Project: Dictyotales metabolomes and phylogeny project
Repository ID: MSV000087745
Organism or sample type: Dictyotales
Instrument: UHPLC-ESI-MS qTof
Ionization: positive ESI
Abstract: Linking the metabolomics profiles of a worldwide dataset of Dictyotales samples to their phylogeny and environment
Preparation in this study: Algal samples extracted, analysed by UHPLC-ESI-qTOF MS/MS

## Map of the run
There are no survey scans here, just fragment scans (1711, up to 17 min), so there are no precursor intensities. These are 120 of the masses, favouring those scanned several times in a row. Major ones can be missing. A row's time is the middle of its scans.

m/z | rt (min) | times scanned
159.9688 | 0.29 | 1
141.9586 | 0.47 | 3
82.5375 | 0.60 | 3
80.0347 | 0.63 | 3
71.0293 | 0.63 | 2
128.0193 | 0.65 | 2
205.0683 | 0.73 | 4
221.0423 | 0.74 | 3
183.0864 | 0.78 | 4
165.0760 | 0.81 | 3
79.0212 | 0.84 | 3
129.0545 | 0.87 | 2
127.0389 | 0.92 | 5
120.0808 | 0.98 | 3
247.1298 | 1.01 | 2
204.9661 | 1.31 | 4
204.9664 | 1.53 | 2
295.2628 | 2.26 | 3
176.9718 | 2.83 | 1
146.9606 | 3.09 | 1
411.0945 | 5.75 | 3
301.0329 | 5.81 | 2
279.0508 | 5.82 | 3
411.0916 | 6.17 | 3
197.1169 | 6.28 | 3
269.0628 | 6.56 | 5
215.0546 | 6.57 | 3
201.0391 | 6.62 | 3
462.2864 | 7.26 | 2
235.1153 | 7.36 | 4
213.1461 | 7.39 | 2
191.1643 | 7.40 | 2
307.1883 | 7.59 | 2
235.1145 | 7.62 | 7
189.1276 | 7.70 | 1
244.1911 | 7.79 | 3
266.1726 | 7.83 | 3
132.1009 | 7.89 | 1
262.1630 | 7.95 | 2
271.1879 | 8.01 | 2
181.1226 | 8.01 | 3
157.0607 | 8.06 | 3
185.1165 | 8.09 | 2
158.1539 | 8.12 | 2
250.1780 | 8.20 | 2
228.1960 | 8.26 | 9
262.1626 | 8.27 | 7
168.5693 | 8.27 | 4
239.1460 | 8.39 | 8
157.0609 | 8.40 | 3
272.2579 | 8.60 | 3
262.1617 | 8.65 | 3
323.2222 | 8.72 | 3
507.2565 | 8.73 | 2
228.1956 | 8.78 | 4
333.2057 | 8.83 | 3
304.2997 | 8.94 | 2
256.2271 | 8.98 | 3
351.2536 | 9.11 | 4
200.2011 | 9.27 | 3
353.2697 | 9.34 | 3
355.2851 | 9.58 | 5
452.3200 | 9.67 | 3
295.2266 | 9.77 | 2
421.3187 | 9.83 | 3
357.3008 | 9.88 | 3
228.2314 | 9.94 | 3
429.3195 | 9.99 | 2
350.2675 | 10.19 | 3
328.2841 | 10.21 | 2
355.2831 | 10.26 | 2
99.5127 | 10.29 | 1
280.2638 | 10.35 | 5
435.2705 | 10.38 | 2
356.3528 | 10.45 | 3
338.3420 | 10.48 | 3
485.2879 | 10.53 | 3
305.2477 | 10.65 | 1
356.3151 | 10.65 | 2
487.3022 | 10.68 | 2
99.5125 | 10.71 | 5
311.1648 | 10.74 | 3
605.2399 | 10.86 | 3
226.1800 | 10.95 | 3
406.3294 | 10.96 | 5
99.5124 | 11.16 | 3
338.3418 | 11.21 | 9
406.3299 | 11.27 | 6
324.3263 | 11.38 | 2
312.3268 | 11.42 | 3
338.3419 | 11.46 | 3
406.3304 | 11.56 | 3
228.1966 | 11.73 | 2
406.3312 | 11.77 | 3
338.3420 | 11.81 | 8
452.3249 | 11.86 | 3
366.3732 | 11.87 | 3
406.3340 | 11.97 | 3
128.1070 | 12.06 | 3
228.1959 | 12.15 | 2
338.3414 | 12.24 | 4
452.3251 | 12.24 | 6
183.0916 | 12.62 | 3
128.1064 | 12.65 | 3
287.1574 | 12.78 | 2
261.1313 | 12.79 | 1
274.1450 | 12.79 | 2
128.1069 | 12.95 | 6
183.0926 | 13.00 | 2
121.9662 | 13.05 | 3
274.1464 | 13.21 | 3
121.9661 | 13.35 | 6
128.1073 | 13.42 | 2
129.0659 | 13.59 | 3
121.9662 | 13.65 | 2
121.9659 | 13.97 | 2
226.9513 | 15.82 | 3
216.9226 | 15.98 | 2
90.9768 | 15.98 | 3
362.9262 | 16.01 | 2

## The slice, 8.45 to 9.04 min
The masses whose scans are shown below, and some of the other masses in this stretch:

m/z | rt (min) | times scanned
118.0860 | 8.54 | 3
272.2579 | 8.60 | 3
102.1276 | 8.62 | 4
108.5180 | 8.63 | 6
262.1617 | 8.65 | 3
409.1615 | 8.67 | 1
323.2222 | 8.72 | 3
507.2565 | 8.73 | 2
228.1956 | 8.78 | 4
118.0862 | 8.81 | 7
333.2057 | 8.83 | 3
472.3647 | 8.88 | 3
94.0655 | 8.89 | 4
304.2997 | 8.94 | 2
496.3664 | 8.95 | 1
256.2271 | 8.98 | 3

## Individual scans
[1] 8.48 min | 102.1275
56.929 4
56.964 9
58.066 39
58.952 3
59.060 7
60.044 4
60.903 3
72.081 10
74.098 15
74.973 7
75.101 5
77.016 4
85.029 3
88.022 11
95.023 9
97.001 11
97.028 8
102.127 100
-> The ion is C6H16N+. A better scan would help confirm this.

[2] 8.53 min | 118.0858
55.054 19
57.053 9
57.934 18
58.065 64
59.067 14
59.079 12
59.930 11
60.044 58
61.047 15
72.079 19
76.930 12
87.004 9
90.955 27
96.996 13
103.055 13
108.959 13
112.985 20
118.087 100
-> The ion is C5H12NO2+.

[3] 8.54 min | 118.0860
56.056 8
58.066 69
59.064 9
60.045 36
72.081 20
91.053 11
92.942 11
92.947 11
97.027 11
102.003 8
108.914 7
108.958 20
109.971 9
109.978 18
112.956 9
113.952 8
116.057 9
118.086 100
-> The ion is C5H12NO2+.

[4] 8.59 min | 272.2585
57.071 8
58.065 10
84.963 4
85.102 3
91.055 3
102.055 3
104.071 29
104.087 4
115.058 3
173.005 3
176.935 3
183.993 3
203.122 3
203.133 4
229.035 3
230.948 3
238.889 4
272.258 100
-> Likely formula C16H33NO2 ([M+H]+, ion C16H34NO2+).
Possible structures (probability):
  2-(Dodecyldimethylammonio)acetate, CCCCCCCCCCCC[N+](C)(C)CC(=O)[O-] as [M+H]+: 0.32
  Dodecyl methacrylate, C=C(C)C(=O)OCCCCCCCCCCCC as [M+NH4]+: 0.08
  none of these: 0.60
Peak assignments:
  m/z 272.258 precursor
  m/z 104.071 C4H10NO2+
  m/z 102.055 C4H8NO2+
  m/z 91.055 C7H7+
  m/z 58.065 C3H8N+
  m/z 57.071 C4H9+

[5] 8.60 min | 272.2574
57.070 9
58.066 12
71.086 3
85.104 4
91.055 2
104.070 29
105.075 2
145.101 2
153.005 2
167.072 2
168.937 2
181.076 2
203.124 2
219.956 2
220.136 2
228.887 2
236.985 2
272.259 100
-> Likely formula C16H33NO2 ([M+H]+, ion C16H34NO2+). Class: Carboxylic acids and derivatives.
Possible structures (probability):
  2-(Dodecyldimethylammonio)acetate, CCCCCCCCCCCC[N+](C)(C)CC(=O)[O-] as [M+H]+: 0.46
  Dodecyl methacrylate, C=C(C)C(=O)OCCCCCCCCCCCC as [M+NH4]+: 0.05
  none of these: 0.49
Peak assignments:
  m/z 272.259 precursor
  m/z 104.070 C4H10NO2+
  m/z 91.055 C7H7+
  m/z 71.086 C5H11+
  m/z 58.066 C3H8N+
  m/z 57.070 C4H9+

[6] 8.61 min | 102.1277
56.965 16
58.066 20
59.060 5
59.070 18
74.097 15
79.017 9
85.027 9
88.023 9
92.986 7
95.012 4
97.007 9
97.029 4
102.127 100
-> The ion is C6H16N+. A better scan would help confirm this.

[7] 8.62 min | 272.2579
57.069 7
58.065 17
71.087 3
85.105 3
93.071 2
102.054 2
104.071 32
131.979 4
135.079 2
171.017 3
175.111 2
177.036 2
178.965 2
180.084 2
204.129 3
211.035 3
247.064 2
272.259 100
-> Likely formula C16H33NO2 ([M+H]+, ion C16H34NO2+). Class: Carboxylic acids and derivatives.
Possible structures for C16H33NO2 [M+H]+ (probability):
  2-(Dodecyldimethylammonio)acetate, CCCCCCCCCCCC[N+](C)(C)CC(=O)[O-]: 0.46
  none of these: 0.54
Peak assignments:
  m/z 272.259 precursor
  m/z 104.071 C4H10NO2+
  m/z 58.065 C3H8N+
  m/z 57.069 C4H9+

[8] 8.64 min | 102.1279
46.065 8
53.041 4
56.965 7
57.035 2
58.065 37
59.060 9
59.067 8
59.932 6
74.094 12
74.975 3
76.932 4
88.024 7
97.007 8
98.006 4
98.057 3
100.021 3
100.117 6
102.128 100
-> The ion is C6H16N+. A better scan would help confirm this.

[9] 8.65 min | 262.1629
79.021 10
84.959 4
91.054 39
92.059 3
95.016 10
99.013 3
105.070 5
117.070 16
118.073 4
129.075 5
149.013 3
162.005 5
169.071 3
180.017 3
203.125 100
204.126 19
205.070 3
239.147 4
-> Low-mass fragments fit 117.070 C9H9+, 91.054 C7H7+. Often a marker: 91.054 (benzyl or tropylium); isomers are possible. No formula scored well. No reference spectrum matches.

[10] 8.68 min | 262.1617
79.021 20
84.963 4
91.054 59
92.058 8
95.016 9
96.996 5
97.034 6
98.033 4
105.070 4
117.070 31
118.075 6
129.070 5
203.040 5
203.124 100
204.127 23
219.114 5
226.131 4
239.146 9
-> Low-mass fragments fit 129.070 C10H9+, 117.070 C9H9+, 91.054 C7H7+. Often a marker: 91.054 (benzyl or tropylium); isomers are possible. No formula scored well. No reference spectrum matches.

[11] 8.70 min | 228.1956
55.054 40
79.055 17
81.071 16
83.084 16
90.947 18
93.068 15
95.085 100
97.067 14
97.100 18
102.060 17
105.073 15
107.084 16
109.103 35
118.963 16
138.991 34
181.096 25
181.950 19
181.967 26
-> The ion is C13H26NO2+. Some main peaks are unassigned, so the spectrum may be mixed.

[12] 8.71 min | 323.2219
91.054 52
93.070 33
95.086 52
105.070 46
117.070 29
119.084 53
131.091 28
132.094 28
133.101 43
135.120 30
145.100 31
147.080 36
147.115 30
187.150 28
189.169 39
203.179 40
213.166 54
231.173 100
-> The ion is C19H31O4+.

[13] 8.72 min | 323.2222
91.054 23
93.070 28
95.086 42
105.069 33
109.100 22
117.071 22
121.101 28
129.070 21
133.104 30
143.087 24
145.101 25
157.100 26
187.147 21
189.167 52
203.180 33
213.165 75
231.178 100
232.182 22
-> The ion is C19H31O4+. A better scan would help confirm this. Some main peaks are unassigned, so the spectrum may be mixed.

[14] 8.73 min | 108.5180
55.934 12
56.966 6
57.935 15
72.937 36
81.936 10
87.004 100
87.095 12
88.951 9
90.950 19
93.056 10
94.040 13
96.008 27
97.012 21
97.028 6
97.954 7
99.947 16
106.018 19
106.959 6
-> No formula scored well. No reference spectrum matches.

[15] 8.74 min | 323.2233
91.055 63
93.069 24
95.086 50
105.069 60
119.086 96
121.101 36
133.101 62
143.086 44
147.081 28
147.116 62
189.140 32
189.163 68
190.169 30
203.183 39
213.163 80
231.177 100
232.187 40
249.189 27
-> The ion is C19H31O4+.
Peak assignments:
  m/z 213.163 C16H21+
  m/z 189.163 C14H21+
  m/z 147.116 C11H15+
  m/z 147.081 C10H11O+
  m/z 143.086 C11H11+
  m/z 133.101 C10H13+
  m/z 121.101 C9H13+
  m/z 119.086 C9H11+
  m/z 105.069 C8H9+
  m/z 95.086 C7H11+
  m/z 93.069 C7H9+
  m/z 91.055 C7H7+

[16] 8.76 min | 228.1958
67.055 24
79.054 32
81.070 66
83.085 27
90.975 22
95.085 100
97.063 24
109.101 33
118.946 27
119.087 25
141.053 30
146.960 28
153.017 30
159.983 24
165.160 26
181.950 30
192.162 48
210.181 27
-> Best ion formula, uncertain: C13H26NO2+. Some main peaks are unassigned, so the spectrum may be mixed.

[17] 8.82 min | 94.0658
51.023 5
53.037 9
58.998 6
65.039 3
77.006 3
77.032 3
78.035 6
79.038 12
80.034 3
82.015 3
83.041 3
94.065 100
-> Low-mass fragments fit 65.039 C5H5+, 51.023 C4H3+. No formula scored well. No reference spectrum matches.

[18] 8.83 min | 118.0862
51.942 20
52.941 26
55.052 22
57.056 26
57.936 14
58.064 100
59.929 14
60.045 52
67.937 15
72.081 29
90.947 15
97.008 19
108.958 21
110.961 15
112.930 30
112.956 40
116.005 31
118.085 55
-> Mass differences fit CH2O2 to 72.081, C2H4O2 to 58.064. Low-mass fragments fit 72.081 C4H10N+, 60.045 C2H6NO+, 58.064 C3H8N+. No formula scored well. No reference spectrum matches.

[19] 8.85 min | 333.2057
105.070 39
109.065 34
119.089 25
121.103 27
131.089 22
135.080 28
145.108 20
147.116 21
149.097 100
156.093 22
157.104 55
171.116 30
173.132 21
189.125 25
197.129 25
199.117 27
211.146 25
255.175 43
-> The ion is C20H29O4+. A better scan would help confirm this.

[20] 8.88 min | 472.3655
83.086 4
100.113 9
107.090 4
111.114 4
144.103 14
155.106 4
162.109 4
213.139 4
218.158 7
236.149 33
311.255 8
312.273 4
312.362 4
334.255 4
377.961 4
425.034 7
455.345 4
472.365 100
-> Low-mass fragments fit 83.086 C6H11+. No formula scored well. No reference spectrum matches.

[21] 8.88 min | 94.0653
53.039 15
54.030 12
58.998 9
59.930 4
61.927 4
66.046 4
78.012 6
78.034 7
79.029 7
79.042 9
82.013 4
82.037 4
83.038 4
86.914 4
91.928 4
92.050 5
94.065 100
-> Best ion formula, uncertain: C6H8N+.

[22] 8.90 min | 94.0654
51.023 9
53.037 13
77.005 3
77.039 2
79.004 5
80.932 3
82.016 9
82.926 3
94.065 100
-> Best ion formula, uncertain: C6H8N+.

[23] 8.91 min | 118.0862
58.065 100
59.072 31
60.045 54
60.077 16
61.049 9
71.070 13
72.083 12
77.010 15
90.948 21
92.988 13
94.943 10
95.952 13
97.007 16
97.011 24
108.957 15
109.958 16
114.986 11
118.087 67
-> Mass differences fit C2H4O2 to 58.065. Low-mass fragments fit 60.045 C2H6NO+, 58.065 C3H8N+. Tentative formulas, best first: C5H12NO2+, score 0.12. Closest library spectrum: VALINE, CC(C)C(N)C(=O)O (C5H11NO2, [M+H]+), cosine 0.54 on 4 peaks; too weak to name it.

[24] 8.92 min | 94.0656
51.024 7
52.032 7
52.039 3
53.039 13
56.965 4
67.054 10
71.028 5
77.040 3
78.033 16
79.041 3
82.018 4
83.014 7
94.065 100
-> Mass differences fit NH3 to 77.040. Low-mass fragments fit 67.054 C5H7+, 53.039 C4H5+, 51.024 C4H3+. No formula scored well. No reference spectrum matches.

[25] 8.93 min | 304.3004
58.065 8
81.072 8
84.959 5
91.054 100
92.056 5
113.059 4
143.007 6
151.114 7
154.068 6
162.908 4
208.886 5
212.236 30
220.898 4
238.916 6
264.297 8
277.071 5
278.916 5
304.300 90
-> Best ion formula, uncertain: C21H38N+. Class: Benzene and substituted derivatives.
Peak assignments:
  m/z 304.300 precursor
  m/z 91.054 C7H7+
  m/z 58.065 C3H8N+

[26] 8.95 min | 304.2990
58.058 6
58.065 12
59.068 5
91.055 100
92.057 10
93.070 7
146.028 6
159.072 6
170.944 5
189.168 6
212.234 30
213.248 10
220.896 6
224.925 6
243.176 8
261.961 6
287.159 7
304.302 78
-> Low-mass fragments fit 93.070 C7H9+, 91.055 C7H7+, 58.065 C3H8N+. Often a marker: 91.055 (benzyl or tropylium); isomers are possible. No formula scored well. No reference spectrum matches.

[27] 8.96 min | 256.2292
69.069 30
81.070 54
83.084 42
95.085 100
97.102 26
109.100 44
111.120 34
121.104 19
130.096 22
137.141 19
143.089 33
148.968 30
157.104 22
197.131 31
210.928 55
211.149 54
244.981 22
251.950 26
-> Low-mass fragments fit 97.102 C7H13+. No formula scored well. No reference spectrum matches.

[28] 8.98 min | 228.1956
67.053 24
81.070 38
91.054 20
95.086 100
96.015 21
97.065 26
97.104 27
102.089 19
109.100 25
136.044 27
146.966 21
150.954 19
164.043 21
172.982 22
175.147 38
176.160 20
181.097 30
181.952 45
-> The ion is C13H26NO2+. Some main peaks are unassigned, so the spectrum may be mixed.

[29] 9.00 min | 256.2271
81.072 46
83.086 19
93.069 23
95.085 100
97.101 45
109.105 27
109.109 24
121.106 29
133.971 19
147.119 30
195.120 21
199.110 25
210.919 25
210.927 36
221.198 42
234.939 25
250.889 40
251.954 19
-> The ion is C15H30NO2+. Some main peaks are unassigned, so the spectrum may be mixed.

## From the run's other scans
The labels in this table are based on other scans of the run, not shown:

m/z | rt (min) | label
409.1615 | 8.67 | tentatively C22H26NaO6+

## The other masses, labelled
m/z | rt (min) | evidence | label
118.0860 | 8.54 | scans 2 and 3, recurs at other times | probably C5H12NO2+ (perhaps background, or a peak's tail)
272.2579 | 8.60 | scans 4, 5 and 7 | probably C16H33NO2 [M+H]+
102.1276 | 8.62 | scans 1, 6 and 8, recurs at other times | probably C6H16N+ (perhaps background, or a peak's tail)
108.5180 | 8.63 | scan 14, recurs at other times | no label (perhaps background, or a peak's tail)
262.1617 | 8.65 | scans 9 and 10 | no label
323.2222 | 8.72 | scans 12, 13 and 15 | probably C19H31O4+
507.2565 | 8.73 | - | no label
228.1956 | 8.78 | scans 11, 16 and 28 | probably C13H26NO2+ (the spectrum may be mixed)
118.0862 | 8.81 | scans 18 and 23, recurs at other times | no label (perhaps background, or a peak's tail)
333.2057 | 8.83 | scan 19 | probably C20H29O4+
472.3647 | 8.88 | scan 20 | no label
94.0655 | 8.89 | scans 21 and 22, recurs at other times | tentatively C6H8N+ (perhaps background, or a peak's tail)
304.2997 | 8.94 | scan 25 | tentatively C21H38N+
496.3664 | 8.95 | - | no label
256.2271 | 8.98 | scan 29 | probably C15H30NO2+ (the spectrum may be mixed)